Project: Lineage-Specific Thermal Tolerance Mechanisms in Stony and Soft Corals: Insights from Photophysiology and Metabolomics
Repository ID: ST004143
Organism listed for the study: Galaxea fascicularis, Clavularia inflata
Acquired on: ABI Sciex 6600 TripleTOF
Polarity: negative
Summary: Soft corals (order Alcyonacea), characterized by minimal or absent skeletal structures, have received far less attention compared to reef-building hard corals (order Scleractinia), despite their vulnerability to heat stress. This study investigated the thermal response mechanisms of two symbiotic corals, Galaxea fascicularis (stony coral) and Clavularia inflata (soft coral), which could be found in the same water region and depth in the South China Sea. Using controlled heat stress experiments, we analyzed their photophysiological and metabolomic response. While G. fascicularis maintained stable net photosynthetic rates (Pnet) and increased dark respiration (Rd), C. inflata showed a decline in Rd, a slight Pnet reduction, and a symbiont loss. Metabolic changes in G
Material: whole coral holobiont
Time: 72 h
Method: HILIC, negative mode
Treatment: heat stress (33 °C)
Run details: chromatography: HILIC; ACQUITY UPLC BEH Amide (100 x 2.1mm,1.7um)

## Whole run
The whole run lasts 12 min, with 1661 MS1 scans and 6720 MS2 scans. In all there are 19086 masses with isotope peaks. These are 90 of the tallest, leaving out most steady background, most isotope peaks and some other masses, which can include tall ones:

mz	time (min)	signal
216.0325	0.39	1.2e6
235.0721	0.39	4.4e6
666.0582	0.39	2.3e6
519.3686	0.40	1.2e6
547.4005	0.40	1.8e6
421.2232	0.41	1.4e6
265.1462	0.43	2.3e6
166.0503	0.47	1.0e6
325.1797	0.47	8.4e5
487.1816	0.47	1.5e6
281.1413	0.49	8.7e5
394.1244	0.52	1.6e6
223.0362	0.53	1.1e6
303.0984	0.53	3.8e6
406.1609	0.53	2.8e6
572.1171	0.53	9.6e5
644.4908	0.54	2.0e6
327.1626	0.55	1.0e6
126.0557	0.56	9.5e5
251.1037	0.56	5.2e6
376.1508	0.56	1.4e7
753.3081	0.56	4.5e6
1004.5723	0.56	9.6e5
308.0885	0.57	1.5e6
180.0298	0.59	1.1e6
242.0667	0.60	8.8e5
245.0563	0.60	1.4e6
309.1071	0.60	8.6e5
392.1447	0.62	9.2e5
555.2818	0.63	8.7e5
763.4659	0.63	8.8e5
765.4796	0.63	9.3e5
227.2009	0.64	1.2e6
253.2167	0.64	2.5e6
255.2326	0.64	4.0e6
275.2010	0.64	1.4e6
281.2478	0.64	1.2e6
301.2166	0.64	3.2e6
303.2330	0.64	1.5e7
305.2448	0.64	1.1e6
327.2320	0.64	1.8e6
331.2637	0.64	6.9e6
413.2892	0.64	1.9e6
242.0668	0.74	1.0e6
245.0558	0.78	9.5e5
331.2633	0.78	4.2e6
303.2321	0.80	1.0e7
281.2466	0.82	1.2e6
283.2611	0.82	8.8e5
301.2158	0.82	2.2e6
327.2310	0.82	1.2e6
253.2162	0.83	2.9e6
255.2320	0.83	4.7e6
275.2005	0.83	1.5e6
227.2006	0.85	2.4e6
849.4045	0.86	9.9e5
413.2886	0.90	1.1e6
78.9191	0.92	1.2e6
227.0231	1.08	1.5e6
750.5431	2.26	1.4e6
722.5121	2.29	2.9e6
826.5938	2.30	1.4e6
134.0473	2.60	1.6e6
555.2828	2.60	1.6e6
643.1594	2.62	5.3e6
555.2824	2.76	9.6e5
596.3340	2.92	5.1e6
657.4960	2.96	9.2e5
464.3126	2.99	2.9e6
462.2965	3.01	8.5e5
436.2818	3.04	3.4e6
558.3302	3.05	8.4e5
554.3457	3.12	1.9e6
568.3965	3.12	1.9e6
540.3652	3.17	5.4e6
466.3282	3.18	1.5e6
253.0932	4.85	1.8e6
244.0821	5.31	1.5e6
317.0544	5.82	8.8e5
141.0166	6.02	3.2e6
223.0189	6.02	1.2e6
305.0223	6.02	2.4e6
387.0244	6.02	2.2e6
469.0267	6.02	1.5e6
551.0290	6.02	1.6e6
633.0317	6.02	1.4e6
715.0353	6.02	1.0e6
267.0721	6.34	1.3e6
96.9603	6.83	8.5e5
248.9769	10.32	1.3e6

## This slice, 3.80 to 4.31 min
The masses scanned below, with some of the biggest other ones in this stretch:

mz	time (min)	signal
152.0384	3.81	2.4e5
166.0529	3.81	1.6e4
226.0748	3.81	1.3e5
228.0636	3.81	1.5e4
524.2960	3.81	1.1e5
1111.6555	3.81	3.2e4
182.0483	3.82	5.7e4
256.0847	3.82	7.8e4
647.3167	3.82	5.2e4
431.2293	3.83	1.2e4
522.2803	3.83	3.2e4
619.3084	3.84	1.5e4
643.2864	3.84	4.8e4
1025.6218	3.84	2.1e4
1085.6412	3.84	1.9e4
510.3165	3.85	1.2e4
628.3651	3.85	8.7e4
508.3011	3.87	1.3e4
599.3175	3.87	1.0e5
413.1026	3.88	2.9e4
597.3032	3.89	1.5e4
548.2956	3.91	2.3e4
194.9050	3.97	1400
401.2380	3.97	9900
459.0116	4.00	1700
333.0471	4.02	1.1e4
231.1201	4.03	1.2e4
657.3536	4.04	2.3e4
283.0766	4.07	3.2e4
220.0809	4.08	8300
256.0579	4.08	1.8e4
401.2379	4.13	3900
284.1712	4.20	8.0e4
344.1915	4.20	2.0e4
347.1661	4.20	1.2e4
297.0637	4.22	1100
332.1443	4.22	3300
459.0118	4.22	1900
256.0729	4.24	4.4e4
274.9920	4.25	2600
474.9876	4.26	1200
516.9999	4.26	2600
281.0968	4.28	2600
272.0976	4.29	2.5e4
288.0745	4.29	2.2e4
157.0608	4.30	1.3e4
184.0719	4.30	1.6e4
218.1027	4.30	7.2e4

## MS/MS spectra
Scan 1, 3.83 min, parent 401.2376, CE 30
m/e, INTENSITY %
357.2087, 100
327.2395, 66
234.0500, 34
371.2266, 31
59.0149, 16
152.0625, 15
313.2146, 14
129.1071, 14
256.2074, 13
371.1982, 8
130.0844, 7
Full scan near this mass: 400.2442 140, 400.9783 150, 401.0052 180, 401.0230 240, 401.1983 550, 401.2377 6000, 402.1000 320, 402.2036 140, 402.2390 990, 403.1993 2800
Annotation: Likely formula C18H34N4O6 ([M-H]-, ion C18H33N4O6-). This scan alone may not settle the call. Estimated probability 0.92.
Annotated peaks: 59.0149 C2H3O2-; 313.2146 C16H29N2O4- (C2H4N2O2 lost); 327.2395 C16H31N4O3- (C2H2O3 lost); 371.2266 C17H31N4O5- (CH2O lost)

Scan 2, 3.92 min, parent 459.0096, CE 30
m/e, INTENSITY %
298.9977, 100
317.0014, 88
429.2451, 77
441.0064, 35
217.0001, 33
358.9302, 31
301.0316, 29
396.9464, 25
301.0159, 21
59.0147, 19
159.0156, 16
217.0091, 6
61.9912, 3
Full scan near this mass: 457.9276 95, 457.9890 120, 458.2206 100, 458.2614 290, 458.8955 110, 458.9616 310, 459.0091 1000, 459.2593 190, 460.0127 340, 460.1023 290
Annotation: Reads as inorganic or metal-containing ion. This scan alone may not settle the call. Estimated probability 0.78.

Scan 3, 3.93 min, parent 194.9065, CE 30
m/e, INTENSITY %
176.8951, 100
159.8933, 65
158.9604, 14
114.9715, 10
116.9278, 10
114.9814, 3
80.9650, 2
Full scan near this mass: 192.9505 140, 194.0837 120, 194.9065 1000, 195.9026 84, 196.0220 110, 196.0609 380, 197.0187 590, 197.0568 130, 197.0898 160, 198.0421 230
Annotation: Reads as inorganic or metal-containing ion. Estimated probability 0.80.

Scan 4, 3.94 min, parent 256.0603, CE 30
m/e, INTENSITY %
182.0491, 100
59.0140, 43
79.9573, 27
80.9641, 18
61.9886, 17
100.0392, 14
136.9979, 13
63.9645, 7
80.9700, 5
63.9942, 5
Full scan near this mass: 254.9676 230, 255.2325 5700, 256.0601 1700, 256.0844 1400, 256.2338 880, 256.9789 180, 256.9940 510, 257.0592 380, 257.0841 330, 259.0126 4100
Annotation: Ion formula C8H15ClNO6-; adduct and structure open. This scan alone may not settle the call. Some main peaks are unassigned, so the spectrum may be mixed. The spectrum may be mixed.

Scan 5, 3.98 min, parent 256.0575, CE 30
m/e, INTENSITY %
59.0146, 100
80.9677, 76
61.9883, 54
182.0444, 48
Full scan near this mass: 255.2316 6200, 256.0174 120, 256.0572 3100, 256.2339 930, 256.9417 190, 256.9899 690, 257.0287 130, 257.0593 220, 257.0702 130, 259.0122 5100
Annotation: Ion formula C8H15ClNO6-; adduct and structure open. This scan alone may not settle the call. Estimated probability 0.93.
Annotated peaks: 59.0146 C2H3O2-

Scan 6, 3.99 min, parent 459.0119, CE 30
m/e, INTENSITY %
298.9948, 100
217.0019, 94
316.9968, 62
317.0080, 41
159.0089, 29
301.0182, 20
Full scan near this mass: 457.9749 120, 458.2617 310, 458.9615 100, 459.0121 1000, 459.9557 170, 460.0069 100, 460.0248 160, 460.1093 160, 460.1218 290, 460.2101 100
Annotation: Reads as inorganic or metal-containing ion. This scan alone may not settle the call. Estimated probability 0.78.

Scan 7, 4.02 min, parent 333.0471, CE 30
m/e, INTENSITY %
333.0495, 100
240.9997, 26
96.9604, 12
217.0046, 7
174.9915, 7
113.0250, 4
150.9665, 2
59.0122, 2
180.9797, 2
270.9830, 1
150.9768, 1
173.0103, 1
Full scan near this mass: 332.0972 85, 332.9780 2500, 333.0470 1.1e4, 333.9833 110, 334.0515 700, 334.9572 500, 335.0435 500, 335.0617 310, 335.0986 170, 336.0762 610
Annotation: Ion formula probably C9H17O11S-. Estimated probability 0.69.
Chance of each structure for C9H18O11S [M-H]-: O=S(=O)(O)C1(O)C(O)C(CO)OC(OCC(O)CO)C1O 0.06; O=S(=O)(O)OC1C(O)C(CO)OC(OCC(O)CO)C1O (in silico) 0.06; O=S(=O)(O)OC1C(O)C(CO)OC(OC(CO)CO)C1O (in silico) 0.05; not listed 0.83
Annotated peaks: 59.0122 C2H3O2-; 96.9604 HO4S-; 113.0250 C5H5O3-; 174.9915 C2H7O7S-; 180.9797 C4H5O6S-; 217.0046 C4H9O8S-; 240.9997 C6H9O8S- (C3H8O3 lost); 333.0495 C9H17O11S- precursor

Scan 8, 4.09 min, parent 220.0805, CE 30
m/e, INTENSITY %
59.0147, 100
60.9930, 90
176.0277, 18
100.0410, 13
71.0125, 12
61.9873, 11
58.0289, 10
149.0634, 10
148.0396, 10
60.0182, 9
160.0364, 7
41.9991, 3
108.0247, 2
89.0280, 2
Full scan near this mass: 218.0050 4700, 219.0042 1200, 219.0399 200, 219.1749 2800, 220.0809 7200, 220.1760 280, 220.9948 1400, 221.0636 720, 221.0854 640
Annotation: Comes out with scan 4, and together they fit one molecule, C8H15NO6, as [M+Cl]- there and [M-H]- here. That would make the ion C8H14NO6-.
Annotated peaks: 58.0289 C2H4NO-; 59.0147 C2H3O2-; 60.9930 CHO3-; 71.0125 C3H3O2-; 100.0410 C4H6NO2-; 148.0396 C8H6NO2-

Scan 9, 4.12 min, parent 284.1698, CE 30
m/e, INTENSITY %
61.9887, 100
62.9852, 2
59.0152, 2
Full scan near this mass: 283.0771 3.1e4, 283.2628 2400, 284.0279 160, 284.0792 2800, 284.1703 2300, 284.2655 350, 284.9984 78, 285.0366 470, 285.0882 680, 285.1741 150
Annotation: Ion formula probably C11H26NO7-. Estimated probability 0.54. The spectrum may be mixed.

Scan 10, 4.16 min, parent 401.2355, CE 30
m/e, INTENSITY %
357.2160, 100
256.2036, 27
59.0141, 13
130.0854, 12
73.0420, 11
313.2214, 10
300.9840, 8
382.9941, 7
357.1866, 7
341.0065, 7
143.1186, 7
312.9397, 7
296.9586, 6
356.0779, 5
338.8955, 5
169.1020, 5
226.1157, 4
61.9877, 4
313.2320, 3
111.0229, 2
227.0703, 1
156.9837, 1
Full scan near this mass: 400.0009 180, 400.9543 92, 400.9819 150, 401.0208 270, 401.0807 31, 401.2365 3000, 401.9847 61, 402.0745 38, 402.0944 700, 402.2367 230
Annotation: Likely formula C18H34N4O6 ([M-H]-, ion C18H33N4O6-). This scan alone may not settle the call. Estimated probability 0.87.
Annotated peaks: 59.0141 C2H3O2-; 73.0420 C2H5N2O-; 143.1186 C7H15N2O-; 169.1020 C13H13-; 256.2036 C13H26N3O2-; 313.2214 C15H29N4O3- (C3H4O3 lost); 357.2160 C16H29N4O5- (C2H4O lost)

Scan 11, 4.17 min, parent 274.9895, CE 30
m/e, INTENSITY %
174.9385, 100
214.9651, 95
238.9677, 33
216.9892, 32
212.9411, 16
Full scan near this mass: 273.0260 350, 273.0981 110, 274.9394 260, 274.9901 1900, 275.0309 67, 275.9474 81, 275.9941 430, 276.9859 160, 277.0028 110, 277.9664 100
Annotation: Reads as inorganic or metal-containing ion. This scan alone may not settle the call. Estimated probability 0.78.

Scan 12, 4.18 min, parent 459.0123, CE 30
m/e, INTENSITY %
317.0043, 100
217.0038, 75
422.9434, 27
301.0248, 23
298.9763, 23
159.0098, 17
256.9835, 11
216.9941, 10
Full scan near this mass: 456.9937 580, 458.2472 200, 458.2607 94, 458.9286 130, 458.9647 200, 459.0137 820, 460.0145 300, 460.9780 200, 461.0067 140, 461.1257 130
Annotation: Reads as inorganic or metal-containing ion. This scan alone may not settle the call. Estimated probability 0.78.

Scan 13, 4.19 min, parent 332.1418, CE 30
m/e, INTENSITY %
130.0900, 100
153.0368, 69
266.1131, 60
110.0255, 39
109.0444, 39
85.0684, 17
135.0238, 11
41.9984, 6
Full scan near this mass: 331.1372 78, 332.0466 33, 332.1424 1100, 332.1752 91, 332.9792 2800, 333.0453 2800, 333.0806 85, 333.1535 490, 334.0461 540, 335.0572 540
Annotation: Ion formula probably C17H19FN3O3-. This scan alone may not settle the call. Estimated probability 0.77.
Annotated peaks: 41.9984 CNO-; 109.0444 C7H6F-; 153.0368 C8H6FO2-; 266.1131 C16H13FN3-

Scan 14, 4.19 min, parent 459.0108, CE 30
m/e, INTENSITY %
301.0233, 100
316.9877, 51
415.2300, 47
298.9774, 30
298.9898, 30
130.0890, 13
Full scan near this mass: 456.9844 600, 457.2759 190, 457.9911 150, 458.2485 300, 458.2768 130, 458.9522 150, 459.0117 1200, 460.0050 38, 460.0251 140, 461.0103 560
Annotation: Reads as inorganic or metal-containing ion. This scan alone may not settle the call. Estimated probability 0.78.

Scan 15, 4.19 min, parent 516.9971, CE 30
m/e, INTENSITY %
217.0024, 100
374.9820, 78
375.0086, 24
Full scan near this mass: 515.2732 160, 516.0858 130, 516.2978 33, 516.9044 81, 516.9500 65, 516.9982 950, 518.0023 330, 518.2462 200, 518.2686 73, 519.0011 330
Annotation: Reads as metal adduct ion. Estimated probability 0.51.

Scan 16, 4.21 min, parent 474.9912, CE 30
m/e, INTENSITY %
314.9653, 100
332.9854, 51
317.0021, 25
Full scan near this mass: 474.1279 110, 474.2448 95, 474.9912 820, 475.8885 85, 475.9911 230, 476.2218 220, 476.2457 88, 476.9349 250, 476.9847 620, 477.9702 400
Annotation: Reads as inorganic or metal-containing ion. This scan alone may not settle the call. Estimated probability 0.78.

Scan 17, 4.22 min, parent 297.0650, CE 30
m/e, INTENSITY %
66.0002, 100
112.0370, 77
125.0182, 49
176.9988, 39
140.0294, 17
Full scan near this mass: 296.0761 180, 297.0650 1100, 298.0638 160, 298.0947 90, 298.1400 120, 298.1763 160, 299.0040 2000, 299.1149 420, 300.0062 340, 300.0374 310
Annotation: Ion formula probably C13H14ClN2O4-. Estimated probability 0.51.
Annotated peaks: 66.0002 C3NO-; 125.0182 C7H6Cl-

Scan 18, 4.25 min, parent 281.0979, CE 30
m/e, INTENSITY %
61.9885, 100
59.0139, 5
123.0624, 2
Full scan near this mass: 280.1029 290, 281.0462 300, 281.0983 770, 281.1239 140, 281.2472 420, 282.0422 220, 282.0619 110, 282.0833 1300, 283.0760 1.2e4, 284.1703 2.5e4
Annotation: Ion formula C9H17N2O8-; adduct and structure open. This scan alone may not settle the call. Estimated probability 0.94. The spectrum may be mixed.
Annotated peaks: 59.0139 C2H3O2-

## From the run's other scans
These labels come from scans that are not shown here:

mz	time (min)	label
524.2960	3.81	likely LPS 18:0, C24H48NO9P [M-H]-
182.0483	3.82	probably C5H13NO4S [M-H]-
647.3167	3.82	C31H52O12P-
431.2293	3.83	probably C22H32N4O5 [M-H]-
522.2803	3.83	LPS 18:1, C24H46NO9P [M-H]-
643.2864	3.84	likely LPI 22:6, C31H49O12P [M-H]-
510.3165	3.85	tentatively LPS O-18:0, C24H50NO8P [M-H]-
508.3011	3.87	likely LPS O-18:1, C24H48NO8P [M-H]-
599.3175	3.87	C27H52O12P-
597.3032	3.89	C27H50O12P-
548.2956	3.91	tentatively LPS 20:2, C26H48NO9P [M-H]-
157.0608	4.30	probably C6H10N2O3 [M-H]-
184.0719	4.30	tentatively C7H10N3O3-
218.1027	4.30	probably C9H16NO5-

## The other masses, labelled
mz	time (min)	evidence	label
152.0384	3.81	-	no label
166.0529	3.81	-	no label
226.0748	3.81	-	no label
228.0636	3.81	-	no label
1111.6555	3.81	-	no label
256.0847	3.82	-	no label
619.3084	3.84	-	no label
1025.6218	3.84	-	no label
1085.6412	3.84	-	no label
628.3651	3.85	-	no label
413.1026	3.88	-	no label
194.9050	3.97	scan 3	probably an inorganic or metal-containing ion
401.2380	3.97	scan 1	probably C18H34N4O6 [M-H]-
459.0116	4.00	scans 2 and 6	probably an inorganic or metal-containing ion
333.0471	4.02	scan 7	tentatively C9H17O11S-
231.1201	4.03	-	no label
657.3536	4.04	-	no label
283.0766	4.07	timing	probably [M+NO3]- of the molecule that gives 256.0579 (C8H15NO6)
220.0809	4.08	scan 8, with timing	probably [M-H]- of the molecule that gives 256.0579 (C8H15NO6)
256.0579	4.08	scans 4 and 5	probably C8H15ClNO6- (the spectrum may be mixed), which with 220.0809 and 283.0766 fits [M+Cl]- of C8H15NO6
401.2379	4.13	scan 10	probably C18H34N4O6 [M-H]-
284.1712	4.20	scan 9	tentatively C11H26NO7- (the spectrum may be mixed)
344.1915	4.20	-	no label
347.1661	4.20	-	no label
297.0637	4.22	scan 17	tentatively C13H14ClN2O4-
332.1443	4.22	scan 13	tentatively C17H19FN3O3-
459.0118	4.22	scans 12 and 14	probably an inorganic or metal-containing ion
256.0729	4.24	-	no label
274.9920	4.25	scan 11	probably an inorganic or metal-containing ion
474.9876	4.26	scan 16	probably an inorganic or metal-containing ion
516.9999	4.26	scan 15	probably a metal adduct ion
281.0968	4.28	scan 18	probably C9H17N2O8- (the spectrum may be mixed)
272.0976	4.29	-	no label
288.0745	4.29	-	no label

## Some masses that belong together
- At 4.08 min, 3 masses probably come from one molecule, C8H15NO6: 256.0579 [M+Cl]-, 220.0809 [M-H]- and 283.0766 [M+NO3]-.